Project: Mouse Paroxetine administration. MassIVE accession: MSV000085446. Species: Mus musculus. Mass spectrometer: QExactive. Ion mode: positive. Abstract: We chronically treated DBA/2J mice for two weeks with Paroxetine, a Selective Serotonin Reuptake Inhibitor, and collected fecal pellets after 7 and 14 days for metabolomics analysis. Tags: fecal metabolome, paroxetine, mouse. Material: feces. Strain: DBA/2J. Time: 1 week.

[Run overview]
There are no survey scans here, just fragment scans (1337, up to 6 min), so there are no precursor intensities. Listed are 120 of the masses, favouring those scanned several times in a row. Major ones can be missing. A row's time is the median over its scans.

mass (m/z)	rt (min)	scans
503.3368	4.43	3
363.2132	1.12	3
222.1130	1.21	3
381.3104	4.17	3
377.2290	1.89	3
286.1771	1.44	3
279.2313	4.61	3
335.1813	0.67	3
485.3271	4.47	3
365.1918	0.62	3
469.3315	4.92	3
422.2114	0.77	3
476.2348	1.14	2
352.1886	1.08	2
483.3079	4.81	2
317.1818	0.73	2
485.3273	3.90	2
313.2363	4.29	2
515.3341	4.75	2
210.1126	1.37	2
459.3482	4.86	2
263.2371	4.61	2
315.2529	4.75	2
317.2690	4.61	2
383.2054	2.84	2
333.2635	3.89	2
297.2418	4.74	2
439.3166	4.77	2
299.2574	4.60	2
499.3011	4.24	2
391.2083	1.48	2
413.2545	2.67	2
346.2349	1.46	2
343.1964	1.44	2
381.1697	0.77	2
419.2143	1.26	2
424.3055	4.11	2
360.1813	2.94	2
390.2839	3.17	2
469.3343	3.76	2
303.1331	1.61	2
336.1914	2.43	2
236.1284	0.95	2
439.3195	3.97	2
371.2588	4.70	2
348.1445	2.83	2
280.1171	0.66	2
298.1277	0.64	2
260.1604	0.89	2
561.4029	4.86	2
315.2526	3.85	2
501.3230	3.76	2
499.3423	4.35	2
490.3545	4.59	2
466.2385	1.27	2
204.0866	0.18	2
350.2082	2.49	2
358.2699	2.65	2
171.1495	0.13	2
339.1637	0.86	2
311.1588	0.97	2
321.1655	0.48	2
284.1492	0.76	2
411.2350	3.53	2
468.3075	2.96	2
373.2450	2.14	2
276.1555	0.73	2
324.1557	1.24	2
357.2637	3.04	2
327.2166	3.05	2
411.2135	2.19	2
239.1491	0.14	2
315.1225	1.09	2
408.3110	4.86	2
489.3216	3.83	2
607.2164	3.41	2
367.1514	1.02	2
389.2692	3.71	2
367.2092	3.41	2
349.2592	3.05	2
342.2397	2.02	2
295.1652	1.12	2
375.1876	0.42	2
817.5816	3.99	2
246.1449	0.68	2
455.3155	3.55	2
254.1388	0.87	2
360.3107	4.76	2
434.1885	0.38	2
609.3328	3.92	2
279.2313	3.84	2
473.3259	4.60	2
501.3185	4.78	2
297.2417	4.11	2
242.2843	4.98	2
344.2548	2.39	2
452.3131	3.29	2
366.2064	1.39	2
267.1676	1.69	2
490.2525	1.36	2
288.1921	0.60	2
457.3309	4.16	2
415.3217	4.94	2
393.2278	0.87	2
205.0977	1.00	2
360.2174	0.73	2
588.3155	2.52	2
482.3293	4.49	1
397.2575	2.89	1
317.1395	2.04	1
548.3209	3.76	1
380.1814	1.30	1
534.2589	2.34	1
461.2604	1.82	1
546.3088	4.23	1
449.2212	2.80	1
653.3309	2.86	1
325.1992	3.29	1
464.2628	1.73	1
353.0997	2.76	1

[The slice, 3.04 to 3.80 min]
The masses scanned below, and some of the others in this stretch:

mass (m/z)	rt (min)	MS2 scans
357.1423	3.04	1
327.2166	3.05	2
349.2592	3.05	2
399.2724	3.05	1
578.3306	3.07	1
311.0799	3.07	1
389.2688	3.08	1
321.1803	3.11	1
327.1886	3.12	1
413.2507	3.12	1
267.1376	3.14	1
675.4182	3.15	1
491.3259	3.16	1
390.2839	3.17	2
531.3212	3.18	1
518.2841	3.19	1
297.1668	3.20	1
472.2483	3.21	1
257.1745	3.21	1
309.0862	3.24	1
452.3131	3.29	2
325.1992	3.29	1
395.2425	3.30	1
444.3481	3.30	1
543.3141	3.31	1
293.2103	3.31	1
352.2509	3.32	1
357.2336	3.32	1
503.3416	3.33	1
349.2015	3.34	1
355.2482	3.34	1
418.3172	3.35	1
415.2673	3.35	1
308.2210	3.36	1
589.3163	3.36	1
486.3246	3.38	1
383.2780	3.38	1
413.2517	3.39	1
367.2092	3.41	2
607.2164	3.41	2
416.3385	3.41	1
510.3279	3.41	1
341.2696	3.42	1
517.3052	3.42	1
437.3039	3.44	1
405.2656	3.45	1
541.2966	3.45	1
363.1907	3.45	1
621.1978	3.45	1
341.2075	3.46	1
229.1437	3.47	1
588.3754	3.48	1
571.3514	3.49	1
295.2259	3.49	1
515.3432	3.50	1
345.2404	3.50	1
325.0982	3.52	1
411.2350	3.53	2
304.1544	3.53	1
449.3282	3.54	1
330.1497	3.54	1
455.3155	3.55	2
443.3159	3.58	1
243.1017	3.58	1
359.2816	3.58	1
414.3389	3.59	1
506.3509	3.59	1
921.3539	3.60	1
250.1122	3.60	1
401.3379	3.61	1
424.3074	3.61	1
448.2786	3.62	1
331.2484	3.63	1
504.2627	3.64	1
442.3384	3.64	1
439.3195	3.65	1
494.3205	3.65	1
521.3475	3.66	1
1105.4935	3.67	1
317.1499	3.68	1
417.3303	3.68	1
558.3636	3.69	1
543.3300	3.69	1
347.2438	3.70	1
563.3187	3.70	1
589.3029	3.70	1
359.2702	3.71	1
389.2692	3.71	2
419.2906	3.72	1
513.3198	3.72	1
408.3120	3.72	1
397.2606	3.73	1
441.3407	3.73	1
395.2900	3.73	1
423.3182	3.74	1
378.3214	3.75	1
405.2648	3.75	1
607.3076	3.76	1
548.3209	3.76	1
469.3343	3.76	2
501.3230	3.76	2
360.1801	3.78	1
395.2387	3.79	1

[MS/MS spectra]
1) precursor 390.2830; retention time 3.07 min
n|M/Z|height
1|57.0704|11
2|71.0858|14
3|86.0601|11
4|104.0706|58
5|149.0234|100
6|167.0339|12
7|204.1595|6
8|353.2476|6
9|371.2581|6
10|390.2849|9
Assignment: Fragments with one fitting formula: 104.0706 C4H10NO2+, 86.0601 C4H8NO+, 71.0858 C5H11+, 57.0704 C4H9+.

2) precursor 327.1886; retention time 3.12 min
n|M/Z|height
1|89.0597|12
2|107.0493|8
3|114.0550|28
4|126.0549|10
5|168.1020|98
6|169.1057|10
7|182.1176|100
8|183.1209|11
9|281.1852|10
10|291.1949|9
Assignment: Likely formula C16H26N2O5 ([M+H]+, ion C16H27N2O5+).

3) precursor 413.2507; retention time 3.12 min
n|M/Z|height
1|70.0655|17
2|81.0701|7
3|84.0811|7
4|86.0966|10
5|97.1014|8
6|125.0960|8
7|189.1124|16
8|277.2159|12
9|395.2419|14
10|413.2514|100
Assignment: Mass differences fit H2O to 395.2419. Fragments with one fitting formula: 97.1014 C7H13+, 86.0966 C5H12N+, 84.0811 C5H10N+, 81.0701 C6H9+, 70.0655 C4H8N+. Possible markers: 86.0966 (leucine or isoleucine immonium), 84.0811 (lysine or pipecolate immonium), 70.0655 (proline immonium).

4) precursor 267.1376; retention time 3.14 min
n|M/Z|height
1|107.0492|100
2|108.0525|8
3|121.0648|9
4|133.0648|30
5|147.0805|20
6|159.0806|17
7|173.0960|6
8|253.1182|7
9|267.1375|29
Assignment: Assigned ions: 133.0648 C9H9O+, 107.0492 C7H7O+. Likely formula C18H18O2 ([M+H]+, ion C18H19O2+).
Ranked candidates for C18H18O2 [M+H]+: 4b,5,6,10b,11,12-hexahydrochrysene-2,8-diol, Oc1ccc2c(c1)CCC1c3ccc(O)cc3CCC21 0.08; Oc1ccc2c(c1)CCC1(C2)Cc2ccc(O)cc2C1 0.05; Oc1ccc2c(c1)CC1(CC2)Cc2ccc(O)cc2C1 0.04; something else 0.83

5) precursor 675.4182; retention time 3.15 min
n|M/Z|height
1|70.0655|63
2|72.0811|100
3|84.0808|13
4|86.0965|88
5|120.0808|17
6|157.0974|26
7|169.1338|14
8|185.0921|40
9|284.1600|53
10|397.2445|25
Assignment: Fragments with one fitting formula: 86.0965 C5H12N+, 84.0808 C5H10N+, 72.0811 C4H10N+, 70.0655 C4H8N+. Possible markers: 86.0965 (leucine or isoleucine immonium), 70.0655 (proline immonium).

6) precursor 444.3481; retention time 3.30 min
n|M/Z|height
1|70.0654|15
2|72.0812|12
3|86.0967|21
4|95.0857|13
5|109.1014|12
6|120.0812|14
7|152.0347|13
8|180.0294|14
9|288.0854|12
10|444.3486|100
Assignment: Tentative composition C28H46NO3+.

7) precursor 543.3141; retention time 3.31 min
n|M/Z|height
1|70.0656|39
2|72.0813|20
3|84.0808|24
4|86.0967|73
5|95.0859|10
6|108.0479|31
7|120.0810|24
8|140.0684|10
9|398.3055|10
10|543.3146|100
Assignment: Tentative composition C29H43N4O6+. Another ion of the same compound would help confirm this.

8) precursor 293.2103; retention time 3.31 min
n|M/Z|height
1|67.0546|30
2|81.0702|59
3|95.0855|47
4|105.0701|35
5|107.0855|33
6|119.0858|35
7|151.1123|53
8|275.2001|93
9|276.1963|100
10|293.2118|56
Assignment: Fragments: 275.2001 C18H27O2+, 151.1123 C10H15O+, 119.0858 C9H11+, 105.0701 C8H9+, 95.0855 C7H11+, 81.0702 C6H9+. Ion formula C18H29O3+; adduct and structure open.

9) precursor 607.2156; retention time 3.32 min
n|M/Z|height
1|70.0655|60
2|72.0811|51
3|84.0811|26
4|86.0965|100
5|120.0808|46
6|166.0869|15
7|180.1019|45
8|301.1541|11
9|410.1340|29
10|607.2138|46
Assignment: Fragments with one fitting formula: 86.0965 C5H12N+, 84.0811 C5H10N+, 72.0811 C4H10N+, 70.0655 C4H8N+. Possible markers: 86.0965 (leucine or isoleucine immonium), 84.0811 (lysine or pipecolate immonium), 70.0655 (proline immonium).

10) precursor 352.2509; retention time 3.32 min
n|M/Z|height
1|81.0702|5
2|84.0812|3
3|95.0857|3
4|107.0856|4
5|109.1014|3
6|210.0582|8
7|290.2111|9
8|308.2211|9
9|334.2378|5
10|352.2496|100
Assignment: Assigned ions: 334.2378 C20H32NO3+, 308.2211 C18H30NO3+, 290.2111 C18H28NO2+. Tentative composition C20H34NO4+.

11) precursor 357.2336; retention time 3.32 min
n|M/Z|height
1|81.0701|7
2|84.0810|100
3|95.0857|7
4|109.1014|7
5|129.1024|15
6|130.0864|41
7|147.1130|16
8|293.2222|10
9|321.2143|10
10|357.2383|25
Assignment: Fragments with one fitting formula: 109.1014 C8H13+, 95.0857 C7H11+, 84.0810 C5H10N+, 81.0701 C6H9+. Possible markers: 84.0810 (lysine or pipecolate immonium).

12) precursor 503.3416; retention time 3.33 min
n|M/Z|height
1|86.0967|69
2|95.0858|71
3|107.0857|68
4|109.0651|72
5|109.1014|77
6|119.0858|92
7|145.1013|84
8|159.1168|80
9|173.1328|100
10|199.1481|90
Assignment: Fragments with one fitting formula: 173.1328 C13H17+, 159.1168 C12H15+, 145.1013 C11H13+, 119.0858 C9H11+, 109.1014 C8H13+.

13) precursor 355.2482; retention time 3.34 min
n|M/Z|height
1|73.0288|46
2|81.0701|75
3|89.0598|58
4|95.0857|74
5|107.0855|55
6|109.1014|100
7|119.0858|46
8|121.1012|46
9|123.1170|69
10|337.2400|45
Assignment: Mass differences fit H2O to 337.2400. Fragments with one fitting formula: 123.1170 C9H15+, 109.1014 C8H13+, 95.0857 C7H11+, 89.0598 C4H9O2+, 81.0701 C6H9+. Possible markers: 89.0598 (polyethylene glycol unit).

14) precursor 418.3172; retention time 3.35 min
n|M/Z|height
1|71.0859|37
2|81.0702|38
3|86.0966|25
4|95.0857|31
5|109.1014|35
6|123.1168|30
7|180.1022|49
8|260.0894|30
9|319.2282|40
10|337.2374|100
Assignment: Candidate ion formulas, none certain: C22H44NO6+, score 0.41. Fragments with one fitting formula: 123.1168 C9H15+, 109.1014 C8H13+, 95.0857 C7H11+, 81.0702 C6H9+, 71.0859 C5H11+.

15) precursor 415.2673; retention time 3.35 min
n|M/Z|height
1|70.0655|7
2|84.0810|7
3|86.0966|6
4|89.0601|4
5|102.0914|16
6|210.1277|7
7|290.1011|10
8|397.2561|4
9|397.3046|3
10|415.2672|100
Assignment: Mass differences fit H2O to 397.2561. Fragments with one fitting formula: 89.0601 C4H9O2+, 86.0966 C5H12N+, 84.0810 C5H10N+, 70.0655 C4H8N+. Possible markers: 89.0601 (polyethylene glycol unit), 86.0966 (leucine or isoleucine immonium), 84.0810 (lysine or pipecolate immonium).

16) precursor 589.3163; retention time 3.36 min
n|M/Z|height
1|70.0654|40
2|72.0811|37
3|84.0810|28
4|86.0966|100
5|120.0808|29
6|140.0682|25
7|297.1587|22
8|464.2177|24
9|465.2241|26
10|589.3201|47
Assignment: Fragments with one fitting formula: 86.0966 C5H12N+, 84.0810 C5H10N+, 72.0811 C4H10N+, 70.0654 C4H8N+. Possible markers: 86.0966 (leucine or isoleucine immonium), 84.0810 (lysine or pipecolate immonium), 70.0654 (proline immonium).

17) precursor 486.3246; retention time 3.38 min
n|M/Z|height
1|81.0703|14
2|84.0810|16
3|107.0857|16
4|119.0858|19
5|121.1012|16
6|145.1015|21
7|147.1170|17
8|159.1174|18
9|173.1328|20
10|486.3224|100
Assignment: Candidate ion formulas, none certain: C26H48NO5S+, score 0.60; C29H44NO5+, score 0.08. Fragments with one fitting formula: 173.1328 C13H17+, 159.1174 C12H15+, 147.1170 C11H15+, 145.1015 C11H13+, 119.0858 C9H11+.

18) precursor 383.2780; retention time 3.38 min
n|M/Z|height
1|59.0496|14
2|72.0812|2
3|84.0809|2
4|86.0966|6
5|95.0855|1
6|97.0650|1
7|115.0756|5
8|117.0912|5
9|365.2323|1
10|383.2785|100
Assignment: Fragments with one fitting formula: 95.0855 C7H11+, 86.0966 C5H12N+, 84.0809 C5H10N+, 72.0812 C4H10N+, 59.0496 C3H7O+. Possible markers: 86.0966 (leucine or isoleucine immonium).

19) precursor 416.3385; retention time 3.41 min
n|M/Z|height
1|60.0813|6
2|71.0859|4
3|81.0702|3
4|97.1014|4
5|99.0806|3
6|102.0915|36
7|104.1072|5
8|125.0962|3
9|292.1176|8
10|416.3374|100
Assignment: Tentative composition C23H46NO5+. This scan alone may not settle the call.

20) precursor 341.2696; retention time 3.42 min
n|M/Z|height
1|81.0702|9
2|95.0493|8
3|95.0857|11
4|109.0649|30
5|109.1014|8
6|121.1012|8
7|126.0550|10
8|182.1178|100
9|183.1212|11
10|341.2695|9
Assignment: Assigned product ions: 109.0649 C7H9O+, 95.0857 C7H11+, 95.0493 C6H7O+, 81.0702 C6H9+. Tentative composition C20H37O4+. Much of the strong signal is not assigned to this ion.

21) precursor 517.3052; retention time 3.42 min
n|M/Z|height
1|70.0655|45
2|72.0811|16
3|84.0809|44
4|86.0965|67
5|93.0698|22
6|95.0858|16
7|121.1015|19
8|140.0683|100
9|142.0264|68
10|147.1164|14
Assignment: Fragments with one fitting formula: 121.1015 C9H13+, 93.0698 C7H9+, 86.0965 C5H12N+, 84.0809 C5H10N+, 70.0655 C4H8N+. Possible markers: 86.0965 (leucine or isoleucine immonium), 84.0809 (lysine or pipecolate immonium), 70.0655 (proline immonium).

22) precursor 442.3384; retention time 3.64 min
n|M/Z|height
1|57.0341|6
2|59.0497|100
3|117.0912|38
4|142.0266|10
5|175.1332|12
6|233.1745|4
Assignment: [M+NH4]+ of C21H44O8, probably PPG (7), CC(O)COC(C)COC(C)COC(C)COC(C)COC(C)COC(C)CO.
Ranked candidates for C21H44O8 [M+NH4]+: PPG (7), CC(O)COC(C)COC(C)COC(C)COC(C)COC(C)COC(C)CO 0.84; CC(O)COCC(C)OCC(C)OCC(C)OCC(C)OCC(C)OCC(C)O 0.03; something else 0.13

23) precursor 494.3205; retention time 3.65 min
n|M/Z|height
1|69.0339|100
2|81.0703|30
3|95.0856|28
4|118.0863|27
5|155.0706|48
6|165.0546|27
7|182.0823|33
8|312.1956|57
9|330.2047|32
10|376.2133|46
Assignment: Tentative composition C26H44N3O6+. This scan alone may not settle the call.

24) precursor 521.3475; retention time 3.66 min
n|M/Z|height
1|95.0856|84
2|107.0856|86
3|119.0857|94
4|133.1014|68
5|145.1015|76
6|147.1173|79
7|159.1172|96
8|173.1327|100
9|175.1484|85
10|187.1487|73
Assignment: Fragments with one fitting formula: 173.1327 C13H17+, 159.1172 C12H15+, 119.0857 C9H11+, 107.0856 C8H11+, 95.0856 C7H11+.

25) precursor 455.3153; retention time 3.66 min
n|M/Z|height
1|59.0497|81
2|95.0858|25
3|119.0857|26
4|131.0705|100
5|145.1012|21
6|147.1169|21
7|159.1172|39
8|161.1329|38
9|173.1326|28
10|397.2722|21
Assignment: Tentative composition C29H43O4+. This scan alone may not settle the call.

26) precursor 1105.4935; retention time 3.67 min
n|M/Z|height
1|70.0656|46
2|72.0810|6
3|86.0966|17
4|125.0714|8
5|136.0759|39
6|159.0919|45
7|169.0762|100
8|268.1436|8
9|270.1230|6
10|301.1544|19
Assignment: Fragments with one fitting formula: 86.0966 C5H12N+, 72.0810 C4H10N+, 70.0656 C4H8N+. Possible markers: 86.0966 (leucine or isoleucine immonium), 70.0656 (proline immonium).

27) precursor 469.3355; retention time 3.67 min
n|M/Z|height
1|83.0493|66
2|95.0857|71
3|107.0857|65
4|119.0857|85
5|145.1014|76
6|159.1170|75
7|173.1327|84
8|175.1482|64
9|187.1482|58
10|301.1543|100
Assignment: Fragments with one fitting formula: 173.1327 C13H17+, 159.1170 C12H15+, 145.1014 C11H13+, 119.0857 C9H11+, 95.0857 C7H11+.

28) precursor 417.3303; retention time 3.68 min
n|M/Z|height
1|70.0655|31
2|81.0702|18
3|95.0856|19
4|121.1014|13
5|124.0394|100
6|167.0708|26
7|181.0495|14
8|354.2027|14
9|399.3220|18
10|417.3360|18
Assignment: Mass differences fit H2O to 399.3220. Fragments with one fitting formula: 121.1014 C9H13+, 95.0856 C7H11+, 81.0702 C6H9+, 70.0655 C4H8N+. Possible markers: 70.0655 (proline immonium).

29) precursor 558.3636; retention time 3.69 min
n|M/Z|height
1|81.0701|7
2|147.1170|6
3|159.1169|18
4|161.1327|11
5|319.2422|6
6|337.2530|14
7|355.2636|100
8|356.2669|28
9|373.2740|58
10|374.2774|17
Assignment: Peaks explained: 161.1327 C12H17+, 159.1169 C12H15+. Likely formula C29H48O9 ([M+NH4]+, ion C29H52NO9+). Much of the strong signal is not assigned to this ion.

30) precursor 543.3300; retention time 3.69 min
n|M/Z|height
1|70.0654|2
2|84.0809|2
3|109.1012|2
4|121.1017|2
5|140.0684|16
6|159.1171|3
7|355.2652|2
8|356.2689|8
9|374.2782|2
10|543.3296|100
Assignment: Fragments with one fitting formula: 159.1171 C12H15+, 121.1017 C9H13+, 109.1012 C8H13+, 84.0809 C5H10N+, 70.0654 C4H8N+.

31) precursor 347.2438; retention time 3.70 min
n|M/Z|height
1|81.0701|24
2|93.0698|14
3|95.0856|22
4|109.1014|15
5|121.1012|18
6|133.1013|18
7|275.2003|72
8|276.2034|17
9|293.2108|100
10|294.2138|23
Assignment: Fragment formulas: 293.2108 C18H29O3+, 275.2003 C18H27O2+, 81.0701 C6H9+. Likely formula C18H34O6 ([M+H]+, ion C18H35O6+). Class: Fatty Acyls.

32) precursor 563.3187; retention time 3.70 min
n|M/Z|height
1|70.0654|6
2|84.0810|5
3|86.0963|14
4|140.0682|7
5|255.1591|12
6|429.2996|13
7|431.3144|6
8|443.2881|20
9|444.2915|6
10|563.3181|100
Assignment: Appears at about the same time as scan 29, and the two masses fit one molecule, C29H48O9, as [M+NH4]+ there and [M+Na]+ here. From this scan alone: Fragments with one fitting formula: 86.0963 C5H12N+, 84.0810 C5H10N+, 70.0654 C4H8N+. Possible markers: 86.0963 (leucine or isoleucine immonium), 84.0810 (lysine or pipecolate immonium), 70.0654 (proline immonium).

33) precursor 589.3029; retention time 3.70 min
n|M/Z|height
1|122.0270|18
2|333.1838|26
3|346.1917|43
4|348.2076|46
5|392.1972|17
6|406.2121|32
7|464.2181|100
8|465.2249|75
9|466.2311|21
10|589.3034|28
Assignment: Likely formula C33H40N4O6 ([M+H]+, ion C33H41N4O6+). Class: Tetrapyrroles and derivatives.
Ranked candidates for C33H40N4O6 [M+H]+: CC=C1C(=CC2=NC(=Cc3[nH]c(CC4NC(=O)C(CC)=C4C)c(C)c3CCC(=O)O)C(CCC(=O)O)=C2C)NC(=O)C1C (in silico) 0.10; something else 0.90

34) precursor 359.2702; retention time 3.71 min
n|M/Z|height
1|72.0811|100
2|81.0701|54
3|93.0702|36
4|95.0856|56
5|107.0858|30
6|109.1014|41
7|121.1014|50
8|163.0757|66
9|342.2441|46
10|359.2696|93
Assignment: Tentative composition C22H35N2O2+.

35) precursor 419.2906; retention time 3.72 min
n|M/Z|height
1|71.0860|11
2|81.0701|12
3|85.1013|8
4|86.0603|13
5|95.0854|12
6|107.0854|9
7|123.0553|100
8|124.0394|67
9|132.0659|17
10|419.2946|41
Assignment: Tentative composition C27H40NaO2+. Another ion of the same compound would help confirm this. Much of the strong signal is not assigned to this ion.

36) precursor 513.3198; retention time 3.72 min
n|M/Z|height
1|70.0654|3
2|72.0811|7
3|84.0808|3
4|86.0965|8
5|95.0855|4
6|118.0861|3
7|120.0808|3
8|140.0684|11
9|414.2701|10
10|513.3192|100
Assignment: Fragments with one fitting formula: 118.0861 C5H12NO2+, 95.0855 C7H11+, 86.0965 C5H12N+, 72.0811 C4H10N+, 70.0654 C4H8N+. Possible markers: 86.0965 (leucine or isoleucine immonium), 70.0654 (proline immonium).

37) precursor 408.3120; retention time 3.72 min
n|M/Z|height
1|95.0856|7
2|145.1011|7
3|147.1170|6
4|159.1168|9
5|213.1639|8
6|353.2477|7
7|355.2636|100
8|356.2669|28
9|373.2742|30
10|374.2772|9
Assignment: Tentatively 7alpha-hydroxy-3-oxo-5beta-cholan-24-oate, CC(CCC(=O)O)C1CCC2C3C(O)CC4CC(=O)CCC4(C)C3CCC12C or a related isomer (C24H38O4, [M+NH4]+). Class: Steroids and steroid derivatives.

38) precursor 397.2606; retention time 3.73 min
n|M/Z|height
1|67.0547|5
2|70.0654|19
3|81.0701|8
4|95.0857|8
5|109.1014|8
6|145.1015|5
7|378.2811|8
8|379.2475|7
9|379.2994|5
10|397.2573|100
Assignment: Fragments with one fitting formula: 145.1015 C11H13+, 109.1014 C8H13+, 95.0857 C7H11+, 81.0701 C6H9+, 70.0654 C4H8N+. Possible markers: 70.0654 (proline immonium).

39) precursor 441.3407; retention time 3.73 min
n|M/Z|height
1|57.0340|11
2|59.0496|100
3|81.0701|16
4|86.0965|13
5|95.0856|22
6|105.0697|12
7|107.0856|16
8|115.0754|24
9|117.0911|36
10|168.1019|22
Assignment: Fragments with one fitting formula: 107.0856 C8H11+, 95.0856 C7H11+, 86.0965 C5H12N+, 81.0701 C6H9+, 59.0496 C3H7O+.

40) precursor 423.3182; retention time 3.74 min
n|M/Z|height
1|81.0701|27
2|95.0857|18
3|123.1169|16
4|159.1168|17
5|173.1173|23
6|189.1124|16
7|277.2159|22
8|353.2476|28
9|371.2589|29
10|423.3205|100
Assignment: Fragments with one fitting formula: 159.1168 C12H15+, 123.1169 C9H15+, 95.0857 C7H11+, 81.0701 C6H9+.

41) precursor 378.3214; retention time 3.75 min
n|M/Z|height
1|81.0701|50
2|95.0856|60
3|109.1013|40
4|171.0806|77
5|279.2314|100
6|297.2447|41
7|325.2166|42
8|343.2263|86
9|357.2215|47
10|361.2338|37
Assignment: Tentative composition C20H44NO5+. This scan alone may not settle the call.

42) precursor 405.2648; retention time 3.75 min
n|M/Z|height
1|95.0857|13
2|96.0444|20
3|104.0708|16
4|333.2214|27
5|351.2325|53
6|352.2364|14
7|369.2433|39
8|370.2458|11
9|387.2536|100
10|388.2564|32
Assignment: Fragments: 387.2536 C24H35O4+, 369.2433 C24H33O3+, 351.2325 C24H31O2+, 333.2214 C24H29O+, 95.0857 C7H11+. Likely formula C24H36O5 ([M+H]+, ion C24H37O5+). Class: Steroids and steroid derivatives.
Ranked candidates for C24H36O5 [M+H]+: 12alpha-hydroxy-3,7-diketocholanic acid, CC(CCC(=O)O)C1CCC2C3C(=O)CC4CC(=O)CCC4(C)C3CC(O)C12C 0.15; 3alpha,12alpha-Dihydroxy-6-oxo-5beta-chol-7-en-24-oic Acid, CC(CCC(=O)O)C1CCC2C3=CC(=O)C4CC(O)CCC4(C)C3CC(O)C21C 0.09; 6,7-diketolithocholic acid, CC(CCC(=O)O)C1CCC2C3C(=O)C(=O)C4CC(O)CCC4(C)C3CCC12C 0.04; 3alpha-Hydroxy-1,7-dioxo-5beta-cholan-24-oic Acid, CC(CCC(=O)O)C1CCC2C3C(=O)CC4CC(O)CC(=O)C4(C)C3CCC12C 0.04; 2beta,3beta-Dihydroxy-6-oxo-5alpha-chol-7-en-24-oic acid, CC(CCC(=O)O)C1CCC2C3=CC(=O)C4CC(O)C(O)CC4(C)C3CCC21C 0.03; something else 0.65

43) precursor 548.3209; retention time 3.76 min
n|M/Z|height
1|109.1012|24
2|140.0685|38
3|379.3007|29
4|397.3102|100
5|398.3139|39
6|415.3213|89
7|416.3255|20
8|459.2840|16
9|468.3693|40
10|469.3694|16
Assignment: Ion formula C27H50NO8S+; adduct and structure open.

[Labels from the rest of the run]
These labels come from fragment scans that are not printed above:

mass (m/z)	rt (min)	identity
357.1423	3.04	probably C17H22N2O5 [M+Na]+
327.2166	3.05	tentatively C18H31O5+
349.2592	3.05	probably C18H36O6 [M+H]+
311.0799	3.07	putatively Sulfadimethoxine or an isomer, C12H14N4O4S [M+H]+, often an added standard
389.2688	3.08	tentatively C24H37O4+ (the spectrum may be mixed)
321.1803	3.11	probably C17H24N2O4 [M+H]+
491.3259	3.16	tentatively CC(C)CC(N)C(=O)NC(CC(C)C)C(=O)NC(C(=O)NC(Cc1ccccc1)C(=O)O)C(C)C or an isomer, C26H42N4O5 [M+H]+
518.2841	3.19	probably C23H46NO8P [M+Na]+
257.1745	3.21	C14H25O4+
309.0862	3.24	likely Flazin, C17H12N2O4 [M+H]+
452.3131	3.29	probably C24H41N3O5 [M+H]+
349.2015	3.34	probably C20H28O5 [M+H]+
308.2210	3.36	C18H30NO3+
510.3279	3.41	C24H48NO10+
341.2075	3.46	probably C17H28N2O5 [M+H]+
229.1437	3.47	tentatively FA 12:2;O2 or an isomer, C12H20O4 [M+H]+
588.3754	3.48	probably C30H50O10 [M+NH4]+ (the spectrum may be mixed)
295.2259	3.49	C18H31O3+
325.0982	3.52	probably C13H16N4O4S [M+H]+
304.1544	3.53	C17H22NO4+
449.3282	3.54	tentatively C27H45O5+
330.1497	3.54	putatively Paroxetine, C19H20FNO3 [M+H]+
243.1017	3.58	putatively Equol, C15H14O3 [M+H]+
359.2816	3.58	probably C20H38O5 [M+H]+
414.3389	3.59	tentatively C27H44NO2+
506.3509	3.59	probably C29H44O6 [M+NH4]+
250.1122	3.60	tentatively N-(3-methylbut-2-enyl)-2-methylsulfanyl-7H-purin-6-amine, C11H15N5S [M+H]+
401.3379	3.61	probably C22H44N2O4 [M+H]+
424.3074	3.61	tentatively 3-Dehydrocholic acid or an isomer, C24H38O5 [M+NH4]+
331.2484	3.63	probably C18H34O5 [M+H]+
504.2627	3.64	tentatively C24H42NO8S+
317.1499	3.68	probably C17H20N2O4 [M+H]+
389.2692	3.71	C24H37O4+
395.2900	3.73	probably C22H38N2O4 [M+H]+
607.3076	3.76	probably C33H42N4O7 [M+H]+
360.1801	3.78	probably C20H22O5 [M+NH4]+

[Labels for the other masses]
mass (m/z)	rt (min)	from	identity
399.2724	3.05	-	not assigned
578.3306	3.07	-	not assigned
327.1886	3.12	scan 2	probably C16H26N2O5 [M+H]+
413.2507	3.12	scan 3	not assigned
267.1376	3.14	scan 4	probably C18H18O2 [M+H]+
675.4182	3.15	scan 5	not assigned
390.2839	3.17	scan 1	not assigned
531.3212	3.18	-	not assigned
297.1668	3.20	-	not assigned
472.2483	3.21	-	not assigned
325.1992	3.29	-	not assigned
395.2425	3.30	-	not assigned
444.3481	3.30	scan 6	tentatively C28H46NO3+
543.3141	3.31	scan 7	tentatively C29H43N4O6+
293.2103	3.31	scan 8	C18H29O3+
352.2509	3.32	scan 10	tentatively C20H34NO4+
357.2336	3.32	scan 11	not assigned
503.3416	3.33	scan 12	not assigned
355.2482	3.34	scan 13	not assigned
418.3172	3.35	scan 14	not assigned
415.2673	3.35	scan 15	not assigned
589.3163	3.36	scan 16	not assigned
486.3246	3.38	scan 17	not assigned
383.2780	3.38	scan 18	not assigned
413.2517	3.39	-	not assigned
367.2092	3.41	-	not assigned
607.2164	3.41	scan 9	not assigned
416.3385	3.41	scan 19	tentatively C23H46NO5+
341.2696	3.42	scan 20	tentatively C20H37O4+ (the spectrum may be mixed)
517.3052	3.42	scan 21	not assigned
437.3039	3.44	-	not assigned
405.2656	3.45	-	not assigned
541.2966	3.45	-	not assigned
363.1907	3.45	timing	probably [M+Na]+ of the molecule that gives 341.2075 (C17H28N2O5)
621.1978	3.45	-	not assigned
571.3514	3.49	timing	probably [M+H]+ of the molecule that gives 588.3754 (C30H50O10)
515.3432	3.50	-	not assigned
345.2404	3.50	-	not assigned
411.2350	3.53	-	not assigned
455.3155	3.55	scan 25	tentatively C29H43O4+
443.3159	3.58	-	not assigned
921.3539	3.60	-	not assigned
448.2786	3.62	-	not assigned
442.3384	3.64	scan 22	likely PPG (7), C21H44O8 [M+NH4]+, usually a lab contaminant
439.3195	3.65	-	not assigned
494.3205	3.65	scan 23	tentatively C26H44N3O6+
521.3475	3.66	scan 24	not assigned
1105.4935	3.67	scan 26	not assigned
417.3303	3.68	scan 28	not assigned
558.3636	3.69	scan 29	probably C29H48O9 [M+NH4]+ (the spectrum may be mixed)
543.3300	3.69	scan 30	not assigned
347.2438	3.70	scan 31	probably C18H34O6 [M+H]+
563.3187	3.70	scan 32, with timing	probably [M+Na]+ of the molecule that gives 558.3636 (C29H48O9)
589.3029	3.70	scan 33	probably C33H40N4O6 [M+H]+
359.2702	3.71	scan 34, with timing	probably [M+H-2H2O]+ of the molecule that gives 395.2900 (C22H38N2O4)
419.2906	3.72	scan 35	tentatively C27H40NaO2+ (the spectrum may be mixed)
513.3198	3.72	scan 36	not assigned
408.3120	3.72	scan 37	tentatively 7alpha-hydroxy-3-oxo-5beta-cholan-24-oate or an isomer, C24H38O4 [M+NH4]+
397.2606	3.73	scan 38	not assigned
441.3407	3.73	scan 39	not assigned
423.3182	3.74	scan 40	not assigned
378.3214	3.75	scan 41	tentatively C20H44NO5+
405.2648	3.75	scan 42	probably C24H36O5 [M+H]+
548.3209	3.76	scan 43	probably C27H50NO8S+
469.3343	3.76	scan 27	not assigned
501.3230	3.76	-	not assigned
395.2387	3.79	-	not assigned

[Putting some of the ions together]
- At 3.46 min, 2 masses probably come from one molecule, C17H28N2O5: 341.2075 [M+H]+ and 363.1907 [M+Na]+.
- At 3.48 min, 2 masses probably come from one molecule, C30H50O10: 588.3754 [M+NH4]+ and 571.3514 [M+H]+.
- At 3.69 min, 2 masses probably come from one molecule, C29H48O9: 558.3636 [M+NH4]+ and 563.3187 [M+Na]+.
- At 3.73 min, 2 masses probably come from one molecule, C22H38N2O4: 395.2900 [M+H]+ and 359.2702 [M+H-2H2O]+.